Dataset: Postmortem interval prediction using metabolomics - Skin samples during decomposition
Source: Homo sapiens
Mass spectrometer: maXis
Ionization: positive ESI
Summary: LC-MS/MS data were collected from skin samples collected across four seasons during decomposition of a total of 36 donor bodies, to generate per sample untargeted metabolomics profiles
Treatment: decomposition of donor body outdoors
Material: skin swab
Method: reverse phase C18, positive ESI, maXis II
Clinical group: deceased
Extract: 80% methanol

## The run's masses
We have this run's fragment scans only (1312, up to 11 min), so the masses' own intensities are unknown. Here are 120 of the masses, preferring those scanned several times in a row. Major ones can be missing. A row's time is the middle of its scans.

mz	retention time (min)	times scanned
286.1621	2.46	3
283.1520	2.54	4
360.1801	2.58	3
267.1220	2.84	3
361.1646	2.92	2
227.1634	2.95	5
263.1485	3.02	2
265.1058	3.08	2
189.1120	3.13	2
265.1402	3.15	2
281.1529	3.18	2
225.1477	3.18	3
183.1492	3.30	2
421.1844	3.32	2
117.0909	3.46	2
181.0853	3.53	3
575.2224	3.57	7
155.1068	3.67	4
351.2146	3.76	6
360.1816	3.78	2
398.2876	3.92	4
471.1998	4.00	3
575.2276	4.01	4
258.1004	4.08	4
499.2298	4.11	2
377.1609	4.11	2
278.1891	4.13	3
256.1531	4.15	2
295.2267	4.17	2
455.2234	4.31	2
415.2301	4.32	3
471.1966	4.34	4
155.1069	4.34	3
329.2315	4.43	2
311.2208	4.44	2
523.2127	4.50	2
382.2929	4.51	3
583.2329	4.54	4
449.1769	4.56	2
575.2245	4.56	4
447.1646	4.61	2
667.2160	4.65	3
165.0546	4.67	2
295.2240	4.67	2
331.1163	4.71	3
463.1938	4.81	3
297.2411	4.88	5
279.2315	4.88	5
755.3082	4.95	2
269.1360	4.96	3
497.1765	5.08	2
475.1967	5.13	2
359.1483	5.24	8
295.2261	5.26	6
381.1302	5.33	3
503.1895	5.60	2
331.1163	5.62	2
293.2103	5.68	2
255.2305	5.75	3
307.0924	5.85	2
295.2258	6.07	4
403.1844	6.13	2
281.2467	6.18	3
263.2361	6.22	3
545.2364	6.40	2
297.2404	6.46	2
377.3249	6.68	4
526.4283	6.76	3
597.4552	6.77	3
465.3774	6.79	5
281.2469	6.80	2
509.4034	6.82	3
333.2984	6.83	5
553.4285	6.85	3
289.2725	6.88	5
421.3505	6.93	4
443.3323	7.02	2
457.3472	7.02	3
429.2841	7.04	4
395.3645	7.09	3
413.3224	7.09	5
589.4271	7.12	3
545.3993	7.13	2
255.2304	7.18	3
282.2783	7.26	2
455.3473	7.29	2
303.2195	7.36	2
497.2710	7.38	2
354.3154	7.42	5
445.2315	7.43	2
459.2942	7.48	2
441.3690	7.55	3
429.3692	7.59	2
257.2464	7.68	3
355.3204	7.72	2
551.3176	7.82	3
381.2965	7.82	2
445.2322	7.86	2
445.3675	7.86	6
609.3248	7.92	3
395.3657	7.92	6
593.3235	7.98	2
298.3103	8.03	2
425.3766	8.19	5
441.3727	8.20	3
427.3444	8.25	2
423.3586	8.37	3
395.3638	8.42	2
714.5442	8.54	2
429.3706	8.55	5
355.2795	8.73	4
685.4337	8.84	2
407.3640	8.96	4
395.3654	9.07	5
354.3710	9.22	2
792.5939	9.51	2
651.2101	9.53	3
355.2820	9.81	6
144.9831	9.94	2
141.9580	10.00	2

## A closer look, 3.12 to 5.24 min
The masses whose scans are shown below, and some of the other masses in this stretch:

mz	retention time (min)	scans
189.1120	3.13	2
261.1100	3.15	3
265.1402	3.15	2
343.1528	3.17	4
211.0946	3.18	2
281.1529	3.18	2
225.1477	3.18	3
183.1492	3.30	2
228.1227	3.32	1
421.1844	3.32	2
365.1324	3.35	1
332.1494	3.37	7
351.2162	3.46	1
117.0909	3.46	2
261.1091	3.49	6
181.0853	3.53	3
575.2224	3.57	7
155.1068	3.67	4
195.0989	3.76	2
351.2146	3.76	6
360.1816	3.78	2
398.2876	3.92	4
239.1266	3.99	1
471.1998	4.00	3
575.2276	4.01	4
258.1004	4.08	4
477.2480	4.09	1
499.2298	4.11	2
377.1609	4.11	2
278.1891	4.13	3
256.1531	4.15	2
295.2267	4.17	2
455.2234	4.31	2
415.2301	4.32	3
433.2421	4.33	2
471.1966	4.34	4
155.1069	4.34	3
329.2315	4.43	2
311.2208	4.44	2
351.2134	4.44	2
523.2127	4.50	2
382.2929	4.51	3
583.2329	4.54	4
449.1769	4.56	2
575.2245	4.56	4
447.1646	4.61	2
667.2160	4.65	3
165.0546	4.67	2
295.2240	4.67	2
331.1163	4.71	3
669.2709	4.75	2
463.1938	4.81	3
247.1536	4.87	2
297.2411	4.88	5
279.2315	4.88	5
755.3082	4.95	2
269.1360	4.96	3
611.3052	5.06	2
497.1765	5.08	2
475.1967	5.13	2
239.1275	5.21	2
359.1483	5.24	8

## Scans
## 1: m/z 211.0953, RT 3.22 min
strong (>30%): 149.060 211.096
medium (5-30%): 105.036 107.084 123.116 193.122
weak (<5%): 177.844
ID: Ion C11H15O4+, likely [M+H]+ of C11H14O4; structure open. A better scan would help confirm this. Estimated probability 0.82.
Candidates for C11H14O4 [M+H]+, with the chance of each: 2-(2-Hydroxyethoxy)ethyl benzoate, O=C(OCCOCCO)c1ccccc1 (0.22) | 2-(methoxymethoxy)ethyl benzoate, COCOCCOC(=O)c1ccccc1 (0.04) | none of these (0.74)
Peak formulas, by exact mass: 211.096: C11H15O4+ precursor | 149.060: C9H9O2+ loss of C2H6O2 | 123.116: C9H15+ loss of C2O4 | 107.084: C8H11+

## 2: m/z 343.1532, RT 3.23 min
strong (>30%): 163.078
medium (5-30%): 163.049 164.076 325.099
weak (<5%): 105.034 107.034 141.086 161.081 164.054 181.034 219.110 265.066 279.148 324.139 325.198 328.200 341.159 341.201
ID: Composition C20H23O5+; not identified further. A better scan would help confirm this. Some main peaks are unassigned, so the spectrum may be mixed.

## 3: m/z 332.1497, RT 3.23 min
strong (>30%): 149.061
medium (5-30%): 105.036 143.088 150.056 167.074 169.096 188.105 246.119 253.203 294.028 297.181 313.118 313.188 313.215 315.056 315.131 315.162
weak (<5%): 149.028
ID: Composition C18H22NO5+; not identified further. A better scan would help confirm this. Estimated probability 0.96.
Peak formulas, by exact mass: 150.056: C8H8NO2+ | 149.061: C9H9O2+

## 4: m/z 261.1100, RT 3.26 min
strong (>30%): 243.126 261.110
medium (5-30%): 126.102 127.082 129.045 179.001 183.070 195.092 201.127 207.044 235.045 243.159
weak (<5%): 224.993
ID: Tentative composition C13H18NaO4+. Another ion of the same compound would help confirm this.

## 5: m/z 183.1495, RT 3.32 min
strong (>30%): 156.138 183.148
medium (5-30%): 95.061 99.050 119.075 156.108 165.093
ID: Composition C10H19N2O+; not identified further. A better scan would help confirm this. Estimated probability 0.95.
Peak formulas, by exact mass: 183.148: C10H19N2O+ precursor | 156.138: C9H18NO+ loss of HCN | 95.061: C5H7N2+ loss of C5H12O

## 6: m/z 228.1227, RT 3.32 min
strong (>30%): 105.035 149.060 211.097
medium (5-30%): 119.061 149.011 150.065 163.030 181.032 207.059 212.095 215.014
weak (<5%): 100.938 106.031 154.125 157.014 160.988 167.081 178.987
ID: Likely 2-(2-Hydroxyethoxy)ethyl benzoate, O=C(OCCOCCO)c1ccccc1 (C11H14O4, [M+NH4]+). Estimated probability 0.71. Class: Benzene and substituted derivatives. A better scan would help confirm this.
Candidates for C11H14O4 [M+NH4]+, with the chance of each: 2-(2-Hydroxyethoxy)ethyl benzoate, O=C(OCCOCCO)c1ccccc1 (0.71) | none of these (0.29)
Peak formulas, by exact mass: 211.097: C11H15O4+ loss of NH3 | 149.060: C9H9O2+ (*CCOC(=O)c1ccccc1) | 105.035: C7H5O+ benzoyl

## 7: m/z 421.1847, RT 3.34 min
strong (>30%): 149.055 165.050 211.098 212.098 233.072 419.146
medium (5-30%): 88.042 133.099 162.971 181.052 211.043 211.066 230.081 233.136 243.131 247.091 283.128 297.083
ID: Comes out with scan 6, and together they fit one molecule, C11H14O4, as [M+NH4]+ there and [2M+H]+ here. The ion is then C22H29O8+.

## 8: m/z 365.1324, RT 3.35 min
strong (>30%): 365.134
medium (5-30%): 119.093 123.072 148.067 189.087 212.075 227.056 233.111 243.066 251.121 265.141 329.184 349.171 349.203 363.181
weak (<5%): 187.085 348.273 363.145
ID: Composition C20H22NaO5+; not identified further. Another ion of the same compound would help confirm this.

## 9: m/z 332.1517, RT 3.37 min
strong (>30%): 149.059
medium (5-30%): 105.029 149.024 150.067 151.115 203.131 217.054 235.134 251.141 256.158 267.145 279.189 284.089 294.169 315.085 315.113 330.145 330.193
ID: Tentative composition C18H22NO5+. A better scan would help confirm this. Estimated probability 0.90.
Peak formulas, by exact mass: 284.089: C16H14NO4+ | 235.134: C14H19O3+ loss of C4H3NO2 | 149.059: C9H9O2+ | 149.024: C8H5O3+

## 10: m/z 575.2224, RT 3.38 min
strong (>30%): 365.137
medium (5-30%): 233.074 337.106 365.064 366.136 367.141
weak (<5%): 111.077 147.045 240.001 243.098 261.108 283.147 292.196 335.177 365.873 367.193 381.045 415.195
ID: Ion C31H36NaO9+, likely [M+Na]+ of C31H36O9; structure open. A better scan would help confirm this. Estimated probability 0.71.
Peak formulas, by exact mass: 367.141: C18H23O8+ | 147.045: C9H7O2+

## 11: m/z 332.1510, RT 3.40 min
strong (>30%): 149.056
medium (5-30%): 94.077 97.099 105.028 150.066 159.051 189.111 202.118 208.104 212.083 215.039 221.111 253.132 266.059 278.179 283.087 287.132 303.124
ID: Composition C18H22NO5+; not identified further. A better scan would help confirm this. Some main peaks are unassigned, so the spectrum may be mixed.

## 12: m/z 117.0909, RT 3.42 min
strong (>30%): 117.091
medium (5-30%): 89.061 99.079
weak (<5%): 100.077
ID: Ion C6H13O2+, likely [M+H]+ of C6H12O2; structure open. Estimated probability 0.86.
Candidates for C6H12O2 [M+H]+, with the chance of each: Butyl acetate, CCCCOC(C)=O (0.38) | ethyl butanoate, CCCC(=O)OCC (0.15) | Ethyl isobutyrate, CCOC(=O)C(C)C (0.12) | none of these (0.35)
Peak formulas, by exact mass: 117.091: C6H13O2+ precursor | 99.079: C6H11O+ loss of H2O | 89.061: C4H9O2+ loss of C2H4

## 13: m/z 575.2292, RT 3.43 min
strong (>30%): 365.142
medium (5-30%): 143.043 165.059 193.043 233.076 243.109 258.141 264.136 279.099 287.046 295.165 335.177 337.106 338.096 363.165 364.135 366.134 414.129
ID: Tentative composition C31H36NaO9+. A better scan would help confirm this. Estimated probability 0.71.
Peak formulas, by exact mass: 365.142: C22H21O5+ | 295.165: C18H24NaO2+ | 243.109: C8H19O8+ | 233.076: C11H14NaO4+

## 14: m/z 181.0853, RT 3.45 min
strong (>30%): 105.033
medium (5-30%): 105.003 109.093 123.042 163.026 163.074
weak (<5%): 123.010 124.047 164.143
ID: Ion C10H13O3+, likely [M+H]+ of C10H12O3; structure open. A better scan would help confirm this. Estimated probability 0.90.
Candidates for C10H12O3 [M+H]+, with the chance of each: 3-hydroxypropyl benzoate, O=C(OCCCO)c1ccccc1 (0.24) | 2-hydroxypropyl benzoate, CC(O)COC(=O)c1ccccc1 (0.08) | none of these (0.68)
Peak formulas, by exact mass: 163.074: C10H11O2+ loss of H2O | 105.033: C7H5O+ loss of C3H8O2

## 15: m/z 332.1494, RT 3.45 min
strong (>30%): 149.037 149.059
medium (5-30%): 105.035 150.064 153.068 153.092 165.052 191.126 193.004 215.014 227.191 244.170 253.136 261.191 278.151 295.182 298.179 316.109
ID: Tentative composition C18H22NO5+. Estimated probability 0.58.
Peak formulas, by exact mass: 244.170: C16H22NO+ loss of C2O4 | 153.092: C9H13O2+ | 149.059: C9H9O2+ | 105.035: C7H5O+

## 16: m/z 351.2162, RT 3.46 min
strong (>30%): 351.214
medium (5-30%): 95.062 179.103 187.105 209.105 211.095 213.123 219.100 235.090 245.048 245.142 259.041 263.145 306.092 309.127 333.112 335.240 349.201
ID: Tentative composition C18H32NaO5+. Another ion of the same compound would help confirm this.

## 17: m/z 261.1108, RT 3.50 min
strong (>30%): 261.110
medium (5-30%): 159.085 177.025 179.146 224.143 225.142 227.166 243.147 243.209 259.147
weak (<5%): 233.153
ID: Tentative composition C13H18NaO4+. Another ion of the same compound would help confirm this.

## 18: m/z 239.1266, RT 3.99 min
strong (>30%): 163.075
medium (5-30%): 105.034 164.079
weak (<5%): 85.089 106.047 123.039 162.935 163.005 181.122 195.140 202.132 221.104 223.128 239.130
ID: Ion C13H19O4+, likely [M+H]+ of C13H18O4; structure open. Estimated probability 0.99. Class: Benzene and substituted derivatives.
Peak formulas, by exact mass: 239.130: C13H19O4+ precursor | 163.075: C10H11O2+ loss of C3H8O2 | 105.034: C7H5O+

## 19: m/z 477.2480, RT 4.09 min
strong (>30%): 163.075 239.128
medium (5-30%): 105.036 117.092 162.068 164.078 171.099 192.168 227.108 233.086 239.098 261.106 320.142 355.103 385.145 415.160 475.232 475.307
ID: Ion C26H37O8+, likely [2M+H]+ of C13H18O4; structure open. Estimated probability 0.92. Class: Benzene and substituted derivatives. Another ion of the same compound would help confirm this.
Peak formulas, by exact mass: 239.128: C13H19O4+ | 227.108: C15H15O2+ | 163.075: C10H11O2+ | 117.092: C6H13O2+

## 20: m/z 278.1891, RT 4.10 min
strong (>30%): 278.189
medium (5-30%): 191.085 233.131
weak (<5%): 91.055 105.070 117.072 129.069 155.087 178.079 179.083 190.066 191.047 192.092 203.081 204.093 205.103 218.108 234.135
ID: Composition C20H24N+; not identified further. Estimated probability 1.00. Class: Dibenzocycloheptenes.
Peak formulas, by exact mass: 278.189: C20H24N+ precursor | 233.131: C18H17+ loss of C2H7N | 205.103: C16H13+ loss of C4H11N | 191.085: C15H11+ loss of C5H13N | 155.087: C12H11+ | 129.069: C10H9+ | 117.072: C9H9+ | 105.070: C8H9+ | 91.055: C7H7+

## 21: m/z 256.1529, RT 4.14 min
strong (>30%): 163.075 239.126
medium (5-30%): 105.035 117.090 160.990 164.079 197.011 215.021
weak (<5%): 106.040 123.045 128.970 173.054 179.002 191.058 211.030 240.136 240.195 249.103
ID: Elutes with scan 19, and the two masses fit one molecule, C13H18O4, as [2M+H]+ there and [M+NH4]+ here. That would make the ion C13H22NO4+.
Candidates for C13H18O4 [M+NH4]+, with the chance of each: 1-(2-hydroxypropoxy)propan-2-yl benzoate, CC(O)COCC(C)OC(=O)c1ccccc1 (0.28) | 1-(1-hydroxypropan-2-yloxy)propan-2-yl benzoate, CC(CO)OCC(C)OC(=O)c1ccccc1 (0.09) | 2-(2-hydroxypropoxy)propyl benzoate, CC(O)COC(C)COC(=O)c1ccccc1 (0.07) | 2-(1-hydroxypropan-2-yloxy)propyl benzoate, CC(CO)OC(C)COC(=O)c1ccccc1 (0.03) | none of these (0.53)
Peak formulas, by exact mass: 239.126: C13H19O4+ loss of NH3 | 163.075: C10H11O2+ | 117.090: C6H13O2+ | 105.035: C7H5O+

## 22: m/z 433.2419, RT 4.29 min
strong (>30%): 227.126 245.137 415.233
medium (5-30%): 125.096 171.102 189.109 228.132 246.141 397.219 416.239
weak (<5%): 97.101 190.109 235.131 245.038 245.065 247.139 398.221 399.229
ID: Tentative composition C21H37O9+.
Peak formulas, by exact mass: 415.233: C21H35O8+ loss of H2O | 397.219: C21H33O7+ loss of 2 H2O | 245.137: C12H21O5+ | 227.126: C12H19O4+ | 171.102: C9H15O3+ | 125.096: C8H13O+

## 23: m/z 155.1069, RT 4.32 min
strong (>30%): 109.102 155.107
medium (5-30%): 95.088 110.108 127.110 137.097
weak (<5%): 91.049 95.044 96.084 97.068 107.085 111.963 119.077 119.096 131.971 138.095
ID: Ion C9H15O2+, likely [M+H]+ of C9H14O2; structure open. Estimated probability 0.96.
Candidates for C9H14O2 [M+H]+, with the chance of each: 2-nonen-4-olide, CCCCCC1C=CC(=O)O1 (0.43) | 2-butan-2-yl-2,3-dihydropyran-6-one, CCC(C)C1CC=CC(=O)O1 (0.05) | 2-butyl-3-methyl-2H-furan-5-one, CCCCC1OC(=O)C=C1C (0.03) | none of these (0.49)
Peak formulas, by exact mass: 155.107: C9H15O2+ precursor | 137.097: C9H13O+ loss of H2O | 127.110: C8H15O+ loss of CO | 109.102: C8H13+ loss of CH2O2

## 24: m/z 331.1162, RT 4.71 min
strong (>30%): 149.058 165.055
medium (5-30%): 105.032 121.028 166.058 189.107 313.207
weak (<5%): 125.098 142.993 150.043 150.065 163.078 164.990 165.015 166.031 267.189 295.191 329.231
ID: Ion C18H19O6+, likely [M+H]+ of C18H18O6; structure open. Estimated probability 0.96. Class: Benzene and substituted derivatives.
Candidates for C18H18O6 [M+H]+, with the chance of each: O=C(OCCOCCOC(=O)c1ccc(O)cc1)c1ccccc1 (in silico) (0.17) | O=C(OCCOCCOC(=O)c1ccccc1O)c1ccccc1 (in silico) (0.06) | none of these (0.77)
Peak formulas, by exact mass: 165.055: C9H9O3+ | 149.058: C9H9O2+ | 125.098: C8H13O+ | 121.028: C7H5O2+ | 105.032: C7H5O+

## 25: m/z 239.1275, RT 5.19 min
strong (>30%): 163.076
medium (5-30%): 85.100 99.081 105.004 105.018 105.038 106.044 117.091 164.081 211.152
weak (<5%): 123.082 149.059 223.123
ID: Ion C13H19O4+, likely [M+H]+ of C13H18O4; structure open. Estimated probability 0.96. Class: Benzene and substituted derivatives.
Peak formulas, by exact mass: 163.076: C10H11O2+ loss of C3H8O2 | 149.059: C9H9O2+ loss of C4H10O2 | 123.082: C8H11O+ | 117.091: C6H13O2+ | 105.018: C3H5O4+ | 99.081: C6H11O+ | 85.100: C6H13+

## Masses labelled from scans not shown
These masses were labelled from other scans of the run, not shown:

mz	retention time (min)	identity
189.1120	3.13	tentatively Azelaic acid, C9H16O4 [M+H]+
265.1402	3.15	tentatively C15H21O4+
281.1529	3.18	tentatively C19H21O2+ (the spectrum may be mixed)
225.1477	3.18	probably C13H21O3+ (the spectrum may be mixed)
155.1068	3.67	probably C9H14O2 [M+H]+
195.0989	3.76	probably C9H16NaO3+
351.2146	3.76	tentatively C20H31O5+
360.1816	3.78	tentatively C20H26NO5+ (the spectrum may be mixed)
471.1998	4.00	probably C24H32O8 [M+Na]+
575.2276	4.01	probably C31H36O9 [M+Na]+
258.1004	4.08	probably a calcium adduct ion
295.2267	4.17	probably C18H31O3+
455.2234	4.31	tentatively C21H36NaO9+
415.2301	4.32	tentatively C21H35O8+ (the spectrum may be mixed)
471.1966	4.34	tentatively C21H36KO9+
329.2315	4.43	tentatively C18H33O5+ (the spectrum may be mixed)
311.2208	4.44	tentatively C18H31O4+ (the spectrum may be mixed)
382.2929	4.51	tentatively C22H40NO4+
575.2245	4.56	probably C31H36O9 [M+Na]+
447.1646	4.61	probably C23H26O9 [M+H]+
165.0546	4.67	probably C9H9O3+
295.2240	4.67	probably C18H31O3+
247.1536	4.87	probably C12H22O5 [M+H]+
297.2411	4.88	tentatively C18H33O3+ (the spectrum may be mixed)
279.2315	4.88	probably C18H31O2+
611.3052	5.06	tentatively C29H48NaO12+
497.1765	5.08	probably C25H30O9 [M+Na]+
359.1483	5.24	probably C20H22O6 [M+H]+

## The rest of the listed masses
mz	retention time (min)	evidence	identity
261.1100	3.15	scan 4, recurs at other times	tentatively C13H18NaO4+ (perhaps background, or a peak's tail)
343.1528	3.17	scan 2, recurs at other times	probably C20H23O5+ (the spectrum may be mixed) (perhaps background, or a peak's tail)
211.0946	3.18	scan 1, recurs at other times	probably C11H14O4 [M+H]+ (perhaps background, or a peak's tail)
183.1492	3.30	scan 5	probably C10H19N2O+
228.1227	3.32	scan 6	likely 2-(2-Hydroxyethoxy)ethyl benzoate, C11H14O4 [M+NH4]+, usually a lab contaminant
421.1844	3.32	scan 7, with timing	probably [2M+H]+ of the molecule that gives 228.1227 (likely 2-(2-Hydroxyethoxy)ethyl benzoate), usually a lab contaminant
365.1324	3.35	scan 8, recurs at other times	probably C20H22NaO5+ (perhaps background, or a peak's tail)
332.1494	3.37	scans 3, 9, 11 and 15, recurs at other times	probably C18H22NO5+ (perhaps background, or a peak's tail)
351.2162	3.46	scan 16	tentatively C18H32NaO5+
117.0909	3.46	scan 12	probably C6H12O2 [M+H]+
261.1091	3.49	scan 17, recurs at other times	tentatively C13H18NaO4+ (perhaps background, or a peak's tail)
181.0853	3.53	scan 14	probably C10H12O3 [M+H]+
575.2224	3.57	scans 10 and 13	probably C31H36O9 [M+Na]+
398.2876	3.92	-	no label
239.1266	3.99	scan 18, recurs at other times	probably C13H18O4 [M+H]+ (perhaps background, or a peak's tail)
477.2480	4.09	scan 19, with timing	probably [2M+H]+ of the molecule that gives 256.1531 (C13H18O4)
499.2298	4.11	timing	probably [2M+Na]+ of the molecule that gives 256.1531 (C13H18O4)
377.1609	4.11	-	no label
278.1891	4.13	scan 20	C20H24N+
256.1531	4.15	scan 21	probably C13H18O4 [M+NH4]+
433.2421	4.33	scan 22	tentatively C21H37O9+
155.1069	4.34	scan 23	probably C9H14O2 [M+H]+
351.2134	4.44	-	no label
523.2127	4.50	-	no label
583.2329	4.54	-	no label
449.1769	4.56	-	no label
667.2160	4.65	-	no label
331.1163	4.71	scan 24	probably C18H18O6 [M+H]+
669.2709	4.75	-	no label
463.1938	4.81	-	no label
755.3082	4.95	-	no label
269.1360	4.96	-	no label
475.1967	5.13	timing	probably [M+H]+ of the molecule that gives 497.1765 (C25H30O9)
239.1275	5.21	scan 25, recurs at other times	probably C13H18O4 [M+H]+ (perhaps background, or a peak's tail)

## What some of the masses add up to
- At 3.32 min, 2 masses probably come from one molecule, likely 2-(2-Hydroxyethoxy)ethyl benzoate (C11H14O4), usually a lab contaminant: 228.1227 [M+NH4]+ and 421.1844 [2M+H]+.
- At 4.15 min, 3 masses probably come from one molecule, C13H18O4: 256.1531 [M+NH4]+, 477.2480 [2M+H]+ and 499.2298 [2M+Na]+.
- At 5.08 min, 2 masses probably come from one molecule, C25H30O9: 497.1765 [M+Na]+ and 475.1967 [M+H]+.